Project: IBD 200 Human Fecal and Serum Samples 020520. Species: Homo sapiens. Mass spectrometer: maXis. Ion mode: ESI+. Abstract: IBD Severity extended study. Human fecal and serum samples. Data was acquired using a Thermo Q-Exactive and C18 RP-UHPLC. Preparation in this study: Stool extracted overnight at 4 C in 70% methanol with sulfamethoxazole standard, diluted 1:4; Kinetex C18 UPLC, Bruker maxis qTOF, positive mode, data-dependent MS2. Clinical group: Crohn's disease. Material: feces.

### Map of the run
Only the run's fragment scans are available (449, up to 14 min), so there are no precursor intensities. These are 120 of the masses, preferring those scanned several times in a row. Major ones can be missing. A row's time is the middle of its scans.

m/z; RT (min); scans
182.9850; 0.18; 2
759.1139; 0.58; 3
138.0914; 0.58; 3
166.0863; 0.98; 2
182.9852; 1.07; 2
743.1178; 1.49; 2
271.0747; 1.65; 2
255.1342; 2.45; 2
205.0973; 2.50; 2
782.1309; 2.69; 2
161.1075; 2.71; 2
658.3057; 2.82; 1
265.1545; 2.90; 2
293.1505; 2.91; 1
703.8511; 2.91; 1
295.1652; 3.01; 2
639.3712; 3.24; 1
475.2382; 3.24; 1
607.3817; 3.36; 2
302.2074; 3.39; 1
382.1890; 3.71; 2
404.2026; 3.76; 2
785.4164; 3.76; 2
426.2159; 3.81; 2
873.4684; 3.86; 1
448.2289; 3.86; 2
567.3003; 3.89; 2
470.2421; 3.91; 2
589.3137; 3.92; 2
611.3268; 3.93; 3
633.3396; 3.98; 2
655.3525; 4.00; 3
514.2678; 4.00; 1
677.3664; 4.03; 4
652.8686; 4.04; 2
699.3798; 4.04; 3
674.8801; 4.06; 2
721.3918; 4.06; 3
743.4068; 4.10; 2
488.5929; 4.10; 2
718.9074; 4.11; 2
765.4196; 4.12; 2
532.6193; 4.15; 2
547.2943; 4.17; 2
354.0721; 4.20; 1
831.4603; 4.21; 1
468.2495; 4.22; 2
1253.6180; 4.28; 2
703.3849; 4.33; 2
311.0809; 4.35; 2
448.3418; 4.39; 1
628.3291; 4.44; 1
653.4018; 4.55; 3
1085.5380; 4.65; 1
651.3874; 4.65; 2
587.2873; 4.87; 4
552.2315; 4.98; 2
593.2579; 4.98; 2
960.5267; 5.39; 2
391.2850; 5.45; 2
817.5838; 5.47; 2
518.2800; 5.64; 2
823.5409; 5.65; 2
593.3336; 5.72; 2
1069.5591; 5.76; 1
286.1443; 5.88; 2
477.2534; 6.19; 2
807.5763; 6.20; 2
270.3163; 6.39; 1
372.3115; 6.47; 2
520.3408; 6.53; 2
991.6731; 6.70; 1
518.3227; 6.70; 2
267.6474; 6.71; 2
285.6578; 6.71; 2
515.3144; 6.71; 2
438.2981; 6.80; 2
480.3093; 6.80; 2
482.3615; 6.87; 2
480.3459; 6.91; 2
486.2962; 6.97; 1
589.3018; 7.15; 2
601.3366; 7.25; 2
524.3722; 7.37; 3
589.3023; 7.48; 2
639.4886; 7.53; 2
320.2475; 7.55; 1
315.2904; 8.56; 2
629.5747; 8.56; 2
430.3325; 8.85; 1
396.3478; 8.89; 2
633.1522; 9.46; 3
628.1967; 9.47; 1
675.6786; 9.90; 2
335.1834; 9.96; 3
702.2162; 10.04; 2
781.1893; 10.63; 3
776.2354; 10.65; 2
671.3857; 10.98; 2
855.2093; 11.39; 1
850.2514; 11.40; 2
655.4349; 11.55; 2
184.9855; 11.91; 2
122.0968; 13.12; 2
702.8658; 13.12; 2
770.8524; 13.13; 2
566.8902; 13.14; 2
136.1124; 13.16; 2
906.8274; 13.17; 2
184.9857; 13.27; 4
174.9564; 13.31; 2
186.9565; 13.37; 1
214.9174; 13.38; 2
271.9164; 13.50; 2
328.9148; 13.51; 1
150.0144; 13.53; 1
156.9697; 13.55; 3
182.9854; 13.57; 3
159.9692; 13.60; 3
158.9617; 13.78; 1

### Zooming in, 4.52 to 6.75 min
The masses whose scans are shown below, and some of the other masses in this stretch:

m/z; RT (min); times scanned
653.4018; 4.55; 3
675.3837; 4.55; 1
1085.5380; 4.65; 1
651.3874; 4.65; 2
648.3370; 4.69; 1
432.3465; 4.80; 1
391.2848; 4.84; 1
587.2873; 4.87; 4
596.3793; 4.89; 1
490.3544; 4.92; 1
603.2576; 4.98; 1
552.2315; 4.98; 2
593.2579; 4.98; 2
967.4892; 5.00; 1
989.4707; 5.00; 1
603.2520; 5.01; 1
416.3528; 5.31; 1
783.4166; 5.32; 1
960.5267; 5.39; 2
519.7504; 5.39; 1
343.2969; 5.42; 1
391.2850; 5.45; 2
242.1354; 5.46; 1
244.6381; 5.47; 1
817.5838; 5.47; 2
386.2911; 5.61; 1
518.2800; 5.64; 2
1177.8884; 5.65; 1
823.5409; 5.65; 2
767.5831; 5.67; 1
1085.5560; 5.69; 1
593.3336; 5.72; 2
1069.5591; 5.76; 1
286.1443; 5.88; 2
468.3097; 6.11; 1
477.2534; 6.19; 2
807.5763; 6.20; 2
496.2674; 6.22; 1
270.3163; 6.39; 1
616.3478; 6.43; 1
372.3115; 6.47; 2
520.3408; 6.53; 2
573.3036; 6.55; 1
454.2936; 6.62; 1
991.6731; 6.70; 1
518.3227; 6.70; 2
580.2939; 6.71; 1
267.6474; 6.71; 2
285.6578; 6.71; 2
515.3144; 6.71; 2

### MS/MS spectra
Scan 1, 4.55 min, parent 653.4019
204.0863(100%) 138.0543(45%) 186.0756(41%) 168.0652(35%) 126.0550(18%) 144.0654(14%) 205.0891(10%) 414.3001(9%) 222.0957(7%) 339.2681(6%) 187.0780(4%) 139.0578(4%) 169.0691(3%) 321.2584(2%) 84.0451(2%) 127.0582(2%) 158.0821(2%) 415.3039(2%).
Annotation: Tentatively CC(=O)NC1C(OC2CCC3(C)C(C2)CC(O)C2C3CCC3(C)C(C(C)CCC(=O)NCC(=O)O)CCC23)OC(CO)C(O)C1O or a related isomer (C34H56N2O10, [M+H]+). Likely class: Steroids and steroid derivatives.

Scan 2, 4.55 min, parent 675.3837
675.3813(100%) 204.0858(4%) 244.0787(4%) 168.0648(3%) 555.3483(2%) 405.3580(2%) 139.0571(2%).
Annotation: Appears at about the same time as scan 1, and together they fit one molecule, C34H56N2O10, as [M+H]+ there and [M+Na]+ here. That would make the ion C34H56N2NaO10+.

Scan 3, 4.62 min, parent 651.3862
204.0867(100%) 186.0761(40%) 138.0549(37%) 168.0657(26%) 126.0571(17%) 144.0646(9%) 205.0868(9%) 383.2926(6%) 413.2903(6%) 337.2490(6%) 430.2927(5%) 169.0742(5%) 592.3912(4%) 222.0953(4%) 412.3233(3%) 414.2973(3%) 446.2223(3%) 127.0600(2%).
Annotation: Composition C34H55N2O10+; not identified further.
Possible structures (probability): CC(=O)NC1C(OC2CCC3(C)C(C2)CC(O)C2C3CC(O)C3(C)C(C(C)CCC(=O)NCC(=O)O)CCC23)OC(CO)C(O)C1O as [M+H-H2O]+, p=0.21; CC(=O)NC1C(OC2CC3CC(=O)CCC3(C)C3CCC4(C)C(C(C)CCC(=O)NCC(=O)O)CCC4C23)OC(CO)C(O)C1O as [M+H]+ (in silico), p=0.07; other, p=0.72

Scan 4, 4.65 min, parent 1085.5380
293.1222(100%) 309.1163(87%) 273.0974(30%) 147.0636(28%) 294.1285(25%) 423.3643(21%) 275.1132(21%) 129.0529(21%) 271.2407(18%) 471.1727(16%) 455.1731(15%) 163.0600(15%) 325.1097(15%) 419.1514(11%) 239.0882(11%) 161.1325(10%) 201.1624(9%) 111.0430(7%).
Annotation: Low-mass fragments fit 161.1325 C12H17+.

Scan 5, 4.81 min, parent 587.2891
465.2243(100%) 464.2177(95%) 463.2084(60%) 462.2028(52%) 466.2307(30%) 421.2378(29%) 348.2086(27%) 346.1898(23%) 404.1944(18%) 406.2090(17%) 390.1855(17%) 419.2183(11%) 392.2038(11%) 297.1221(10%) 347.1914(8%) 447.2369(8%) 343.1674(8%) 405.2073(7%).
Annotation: Likely formula C33H38N4O6 ([M+H]+, ion C33H39N4O6+).

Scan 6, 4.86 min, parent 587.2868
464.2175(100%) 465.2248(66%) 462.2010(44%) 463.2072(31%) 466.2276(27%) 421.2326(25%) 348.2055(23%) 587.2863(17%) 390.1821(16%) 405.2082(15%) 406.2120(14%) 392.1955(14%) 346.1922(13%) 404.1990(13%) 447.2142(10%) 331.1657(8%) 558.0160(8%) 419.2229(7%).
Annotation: Likely formula C33H38N4O6 ([M+H]+, ion C33H39N4O6+). Likely class: Tetrapyrroles and derivatives.

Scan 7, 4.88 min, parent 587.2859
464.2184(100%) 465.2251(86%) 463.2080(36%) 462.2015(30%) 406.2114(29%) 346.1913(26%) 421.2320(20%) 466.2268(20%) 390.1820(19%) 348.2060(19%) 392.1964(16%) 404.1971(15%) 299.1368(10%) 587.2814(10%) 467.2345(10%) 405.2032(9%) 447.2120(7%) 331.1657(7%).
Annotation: Likely formula C33H38N4O6 ([M+H]+, ion C33H39N4O6+). Likely class: Tetrapyrroles and derivatives.
Possible structures for C33H38N4O6 [M+H]+ (probability): C=CC1=C(C)C(Cc2[nH]c(C=c3[nH]c(=CC4=NC(=O)C(C)C4=CC)c(C)c3CCC(=O)O)c(CCC(=O)O)c2C)NC1=O, p=0.22; other, p=0.78

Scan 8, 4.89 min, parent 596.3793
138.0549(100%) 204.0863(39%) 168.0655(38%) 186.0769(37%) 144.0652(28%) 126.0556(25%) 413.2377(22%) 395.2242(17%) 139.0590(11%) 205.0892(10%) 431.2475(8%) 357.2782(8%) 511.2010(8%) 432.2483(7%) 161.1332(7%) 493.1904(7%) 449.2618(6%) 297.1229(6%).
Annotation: Tentatively CC(=O)NC1C(OC2CC3C4CCC(C(C)CCC(=O)O)C4(C)CCC3C3(C)CCC(O)CC23)OC(CO)C(O)C1O or a related isomer (C32H53NO9, [M+H]+). Likely class: Steroids and steroid derivatives.
Possible structures for C32H53NO9 [M+H]+ (probability): CC(=O)NC1C(OC2CC3C4CCC(C(C)CCC(=O)O)C4(C)CCC3C3(C)CCC(O)CC23)OC(CO)C(O)C1O, p=0.11; CC(=O)NC1C(OC2CCC3(C)C(C2)CC(O)C2C3CCC3(C)C(C(C)CCC(=O)O)CCC23)OC(CO)C(O)C1O, p=0.08; CC(=O)NC1C(OC2CC3CC(O)CCC3(C)C3CCC4(C)C(C(C)CCC(=O)O)CCC4C23)OC(CO)C(O)C1O, p=0.05; CC(=O)NC1C(OC2CCC3(C)C(CCC4C3CC(O)C3(C)C(C(C)CCC(=O)O)CCC43)C2)OC(CO)C(O)C1O, p=0.05; CC(=O)NC1C(OC2CCC3(C)C(C2)C(O)CC2C4CCC(C(C)CCC(=O)O)C4(C)CCC23)OC(CO)C(O)C1O, p=0.04; other, p=0.67

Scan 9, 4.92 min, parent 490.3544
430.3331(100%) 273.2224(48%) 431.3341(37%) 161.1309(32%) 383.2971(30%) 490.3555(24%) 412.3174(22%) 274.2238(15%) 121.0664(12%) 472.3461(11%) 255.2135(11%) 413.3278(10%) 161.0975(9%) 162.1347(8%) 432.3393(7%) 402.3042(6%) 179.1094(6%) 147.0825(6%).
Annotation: Losses from the precursor: C2H4O2 to 430.3331. Best ion formula, uncertain: C29H48NO5+. A better scan would help confirm this.

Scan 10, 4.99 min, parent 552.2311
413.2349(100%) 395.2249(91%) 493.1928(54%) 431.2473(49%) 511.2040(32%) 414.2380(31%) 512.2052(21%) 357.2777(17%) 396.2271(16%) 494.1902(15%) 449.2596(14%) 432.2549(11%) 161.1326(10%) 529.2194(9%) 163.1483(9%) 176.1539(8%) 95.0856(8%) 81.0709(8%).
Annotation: Low-mass fragments fit 163.1483 C12H19+, 161.1326 C12H17+, 95.0856 C7H11+.

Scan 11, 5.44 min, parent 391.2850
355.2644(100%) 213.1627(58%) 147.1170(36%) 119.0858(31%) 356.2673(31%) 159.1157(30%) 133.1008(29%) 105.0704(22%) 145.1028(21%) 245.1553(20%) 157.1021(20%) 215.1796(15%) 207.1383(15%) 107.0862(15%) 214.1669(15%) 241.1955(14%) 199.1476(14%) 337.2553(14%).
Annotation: Neutral formula C24H40O5 ([M+H-H2O]+); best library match cholic acid, SMILES CC(CCC(=O)O)C1CCC2C3C(O)CC4CC(O)CCC4(C)C3CC(O)C12C. Belongs to Lipids and lipid-like molecules > Steroids and steroid derivatives.

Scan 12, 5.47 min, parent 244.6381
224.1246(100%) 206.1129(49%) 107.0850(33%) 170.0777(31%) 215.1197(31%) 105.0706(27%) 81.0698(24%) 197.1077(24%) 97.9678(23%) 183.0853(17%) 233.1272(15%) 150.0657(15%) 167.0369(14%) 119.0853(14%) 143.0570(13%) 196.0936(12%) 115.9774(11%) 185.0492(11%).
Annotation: No annotation.

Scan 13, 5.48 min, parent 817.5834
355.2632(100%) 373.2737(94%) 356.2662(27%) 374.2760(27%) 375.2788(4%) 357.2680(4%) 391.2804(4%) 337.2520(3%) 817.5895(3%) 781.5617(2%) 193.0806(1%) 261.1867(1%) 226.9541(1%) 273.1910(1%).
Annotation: Appears at about the same time as scan 11, and the two masses fit one molecule, C24H40O5, as [M+H-H2O]+ there and [2M+H]+ here. So this ion is probably C48H81O10+.

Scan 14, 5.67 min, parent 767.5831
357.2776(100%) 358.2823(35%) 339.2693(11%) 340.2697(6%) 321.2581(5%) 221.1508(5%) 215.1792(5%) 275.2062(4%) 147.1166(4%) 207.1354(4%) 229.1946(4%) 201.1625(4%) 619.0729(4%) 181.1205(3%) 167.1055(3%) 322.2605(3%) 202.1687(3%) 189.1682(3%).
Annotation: Best ion formula, uncertain: C48H79O7+. Another ion of the same compound would help confirm this.

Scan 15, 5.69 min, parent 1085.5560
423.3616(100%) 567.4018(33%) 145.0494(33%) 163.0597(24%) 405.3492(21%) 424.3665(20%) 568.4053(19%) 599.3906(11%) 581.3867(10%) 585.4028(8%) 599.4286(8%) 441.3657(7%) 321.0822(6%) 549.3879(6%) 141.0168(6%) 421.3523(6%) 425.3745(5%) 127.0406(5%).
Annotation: Best ion formula, uncertain: C54H85O22+. This spectrum alone may not be enough to confirm it.
Possible structures for C54H84O22 [M+H]+ (probability): CC1=C(O)C(=O)CC(OC2CC(C)(C)CC3C4=CCC5C6(C)CCC(OC7OC(C(=O)O)C(O)C(O)C7OC7OC(CO)C(O)C(O)C7OC7OC(CO)C(O)C(O)C7O)C(C)(CO)C6CCC5(C)C4(C)CCC23C)O1, p=0.27; CC1=C(O)C(=O)CC(OC23CCC(C)(C)CC2C2=CCC4C5(C)CCC(OC6OC(C(=O)O)C(O)C(O)C6OC6OC(CO)C(O)C(O)C6OC6OC(CO)C(O)C(O)C6O)C(C)(CO)C5CCC4(C)C2(C)CC3C)O1, p=0.06; other, p=0.67

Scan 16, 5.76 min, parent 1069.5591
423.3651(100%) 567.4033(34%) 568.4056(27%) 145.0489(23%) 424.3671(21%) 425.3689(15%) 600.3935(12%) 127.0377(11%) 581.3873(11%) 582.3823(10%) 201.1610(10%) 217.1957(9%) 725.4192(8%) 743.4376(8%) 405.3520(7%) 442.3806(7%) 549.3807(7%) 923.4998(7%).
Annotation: Composition C54H85O21+; not identified further.

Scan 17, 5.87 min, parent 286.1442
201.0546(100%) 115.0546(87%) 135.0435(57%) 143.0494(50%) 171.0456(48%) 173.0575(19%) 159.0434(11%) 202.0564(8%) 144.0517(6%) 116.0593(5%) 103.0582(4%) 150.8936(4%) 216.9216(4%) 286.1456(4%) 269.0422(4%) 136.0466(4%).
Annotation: C17H19NO3, seen as [M+H]+. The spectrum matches Piperine, O=C(C=CC=Cc1ccc2c(c1)OCO2)N1CCCCC1 (MSI level 2).

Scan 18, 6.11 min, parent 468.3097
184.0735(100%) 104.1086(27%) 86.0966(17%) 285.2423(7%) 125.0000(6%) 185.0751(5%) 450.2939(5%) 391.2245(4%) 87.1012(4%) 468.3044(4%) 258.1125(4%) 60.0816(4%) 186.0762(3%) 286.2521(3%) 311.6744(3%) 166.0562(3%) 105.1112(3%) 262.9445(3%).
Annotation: LPC 14:0, C22H46NO7P, [M+H]+; lysophosphatidylcholine by its class-specific fragments.

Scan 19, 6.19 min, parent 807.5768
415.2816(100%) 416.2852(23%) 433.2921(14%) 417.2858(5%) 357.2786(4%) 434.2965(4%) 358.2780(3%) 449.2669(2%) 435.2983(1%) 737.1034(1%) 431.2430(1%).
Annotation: Composition C48H80NaO8+; not identified further.

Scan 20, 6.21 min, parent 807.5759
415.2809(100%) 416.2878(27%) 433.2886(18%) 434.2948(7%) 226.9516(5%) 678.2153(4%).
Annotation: Composition C48H80NaO8+; not identified further. Likely class: Steroids and steroid derivatives.

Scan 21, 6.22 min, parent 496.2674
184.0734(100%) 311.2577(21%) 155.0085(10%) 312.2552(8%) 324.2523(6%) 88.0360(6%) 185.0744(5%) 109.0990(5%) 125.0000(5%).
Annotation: Tentatively the lipid LPS 16:1 (C22H42NO9P, [M+H]+).

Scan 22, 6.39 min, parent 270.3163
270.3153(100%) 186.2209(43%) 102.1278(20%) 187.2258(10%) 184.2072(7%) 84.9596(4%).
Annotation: Composition C18H40N+; not identified further. Likely class: Organonitrogen compounds.

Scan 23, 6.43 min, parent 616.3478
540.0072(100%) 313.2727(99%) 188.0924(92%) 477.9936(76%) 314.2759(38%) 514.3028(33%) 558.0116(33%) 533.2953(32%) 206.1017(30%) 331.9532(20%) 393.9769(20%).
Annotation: Likely formula C27H54NO12P ([M+H]+, ion C27H55NO12P+).

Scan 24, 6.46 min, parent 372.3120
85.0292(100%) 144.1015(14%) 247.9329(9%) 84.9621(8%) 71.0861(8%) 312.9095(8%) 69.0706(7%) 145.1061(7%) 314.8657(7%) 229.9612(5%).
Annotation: Composition C21H42NO4+; not identified further. Likely class: Fatty Acyls.

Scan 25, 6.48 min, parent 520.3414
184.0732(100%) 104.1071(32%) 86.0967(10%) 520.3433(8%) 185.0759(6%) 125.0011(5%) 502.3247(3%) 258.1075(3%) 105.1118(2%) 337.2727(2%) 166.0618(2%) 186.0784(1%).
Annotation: LPC 18:2, C26H50NO7P, [M+H]+; lysophosphatidylcholine by its class-specific fragments.

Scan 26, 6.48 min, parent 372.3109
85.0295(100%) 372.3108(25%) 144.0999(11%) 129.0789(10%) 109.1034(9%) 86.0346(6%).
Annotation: Composition C21H42NO4+; not identified further. Likely class: Fatty Acyls.

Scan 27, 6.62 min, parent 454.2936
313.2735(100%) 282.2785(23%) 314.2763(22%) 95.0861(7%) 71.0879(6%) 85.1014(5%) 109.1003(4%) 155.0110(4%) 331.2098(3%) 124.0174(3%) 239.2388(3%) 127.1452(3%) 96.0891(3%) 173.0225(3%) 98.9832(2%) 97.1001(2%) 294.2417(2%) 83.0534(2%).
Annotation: LPE 16:0, C21H44NO7P, [M+H]+; lysophosphatidylethanolamine by its class-specific fragments. The spectrum gives chain length, not branching or attachment site.

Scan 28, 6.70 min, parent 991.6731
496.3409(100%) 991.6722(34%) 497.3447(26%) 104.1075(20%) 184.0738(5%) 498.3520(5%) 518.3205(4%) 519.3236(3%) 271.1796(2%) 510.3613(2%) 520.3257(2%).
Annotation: Composition C48H101N2O14P2+; not identified further. Likely class: Glycerophospholipids.

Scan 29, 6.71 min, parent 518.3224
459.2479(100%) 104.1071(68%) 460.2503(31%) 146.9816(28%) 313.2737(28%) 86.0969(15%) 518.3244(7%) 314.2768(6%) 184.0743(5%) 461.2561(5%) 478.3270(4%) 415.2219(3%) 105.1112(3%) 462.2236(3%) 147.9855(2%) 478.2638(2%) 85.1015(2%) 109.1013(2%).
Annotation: LPC 16:0, C24H50NO7P, [M+Na]+ (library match). Branching and the place of the chain on the backbone are not determined.

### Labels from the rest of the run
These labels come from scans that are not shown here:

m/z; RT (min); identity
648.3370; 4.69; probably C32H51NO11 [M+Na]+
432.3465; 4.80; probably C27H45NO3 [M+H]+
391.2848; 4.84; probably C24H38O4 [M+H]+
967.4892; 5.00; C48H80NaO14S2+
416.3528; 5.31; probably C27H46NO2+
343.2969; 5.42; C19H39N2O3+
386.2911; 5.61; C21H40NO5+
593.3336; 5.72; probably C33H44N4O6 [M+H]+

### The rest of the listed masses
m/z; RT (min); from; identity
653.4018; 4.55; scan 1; tentatively CC(=O)NC1C(OC2CCC3(C)C(C2)CC(O)C2C3CCC3(C)C(C(C)CCC(=O)NCC(=O)O)CCC23)OC(CO)C(O)C1O or an isomer, C34H56N2O10 [M+H]+
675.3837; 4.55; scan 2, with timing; probably [M+Na]+ of the molecule that gives 653.4018 (C34H56N2O10)
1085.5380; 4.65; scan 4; unassigned
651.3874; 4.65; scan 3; C34H55N2O10+
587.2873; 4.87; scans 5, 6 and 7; probably C33H38N4O6 [M+H]+
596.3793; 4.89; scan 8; tentatively CC(=O)NC1C(OC2CC3C4CCC(C(C)CCC(=O)O)C4(C)CCC3C3(C)CCC(O)CC23)OC(CO)C(O)C1O or an isomer, C32H53NO9 [M+H]+
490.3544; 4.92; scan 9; tentatively C29H48NO5+
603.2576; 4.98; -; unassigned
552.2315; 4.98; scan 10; unassigned
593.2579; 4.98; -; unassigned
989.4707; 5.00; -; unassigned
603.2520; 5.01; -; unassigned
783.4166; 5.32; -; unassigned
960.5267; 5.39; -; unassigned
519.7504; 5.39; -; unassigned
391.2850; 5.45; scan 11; putatively cholic acid, C24H40O5 [M+H-H2O]+
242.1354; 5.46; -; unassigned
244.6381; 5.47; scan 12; unassigned
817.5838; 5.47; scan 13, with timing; probably [2M+H]+ of the molecule that gives 391.2850 (putatively cholic acid)
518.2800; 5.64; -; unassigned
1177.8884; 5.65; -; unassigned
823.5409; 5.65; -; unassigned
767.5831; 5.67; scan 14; tentatively C48H79O7+
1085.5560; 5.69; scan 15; tentatively C54H85O22+
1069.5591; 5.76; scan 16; probably C54H85O21+
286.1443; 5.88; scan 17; putatively Piperine, C17H19NO3 [M+H]+
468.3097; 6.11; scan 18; LPC 14:0, C22H46NO7P [M+H]+
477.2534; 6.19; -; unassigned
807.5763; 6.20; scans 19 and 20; C48H80NaO8+
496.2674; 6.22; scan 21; tentatively LPS 16:1, C22H42NO9P [M+H]+
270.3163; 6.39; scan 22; C18H40N+
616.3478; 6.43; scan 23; probably C27H54NO12P [M+H]+
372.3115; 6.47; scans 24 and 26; C21H42NO4+
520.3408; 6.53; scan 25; LPC 18:2, C26H50NO7P [M+H]+
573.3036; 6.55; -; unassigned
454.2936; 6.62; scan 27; LPE 16:0, C21H44NO7P [M+H]+
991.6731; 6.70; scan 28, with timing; probably [2M+H]+ of the molecule that gives 518.3227 (putatively LPC 16:0)
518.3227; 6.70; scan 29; putatively LPC 16:0, C24H50NO7P [M+Na]+
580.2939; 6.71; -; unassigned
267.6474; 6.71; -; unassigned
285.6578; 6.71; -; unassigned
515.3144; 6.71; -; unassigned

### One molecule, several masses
- At 4.55 min, 2 masses probably come from one molecule, tentatively CC(=O)NC1C(OC2CCC3(C)C(C2)CC(O)C2C3CCC3(C)C(C(C)CCC(=O)NCC(=O)O)CCC23)OC(CO)C(O)C1O or an isomer (C34H56N2O10): 653.4018 [M+H]+ and 675.3837 [M+Na]+.
- At 5.45 min, 2 masses probably come from one molecule, putatively cholic acid (C24H40O5): 391.2850 [M+H-H2O]+ and 817.5838 [2M+H]+.
- At 6.70 min, 2 masses probably come from one molecule, putatively LPC 16:0 (C24H50NO7P): 518.3227 [M+Na]+ and 991.6731 [2M+H]+.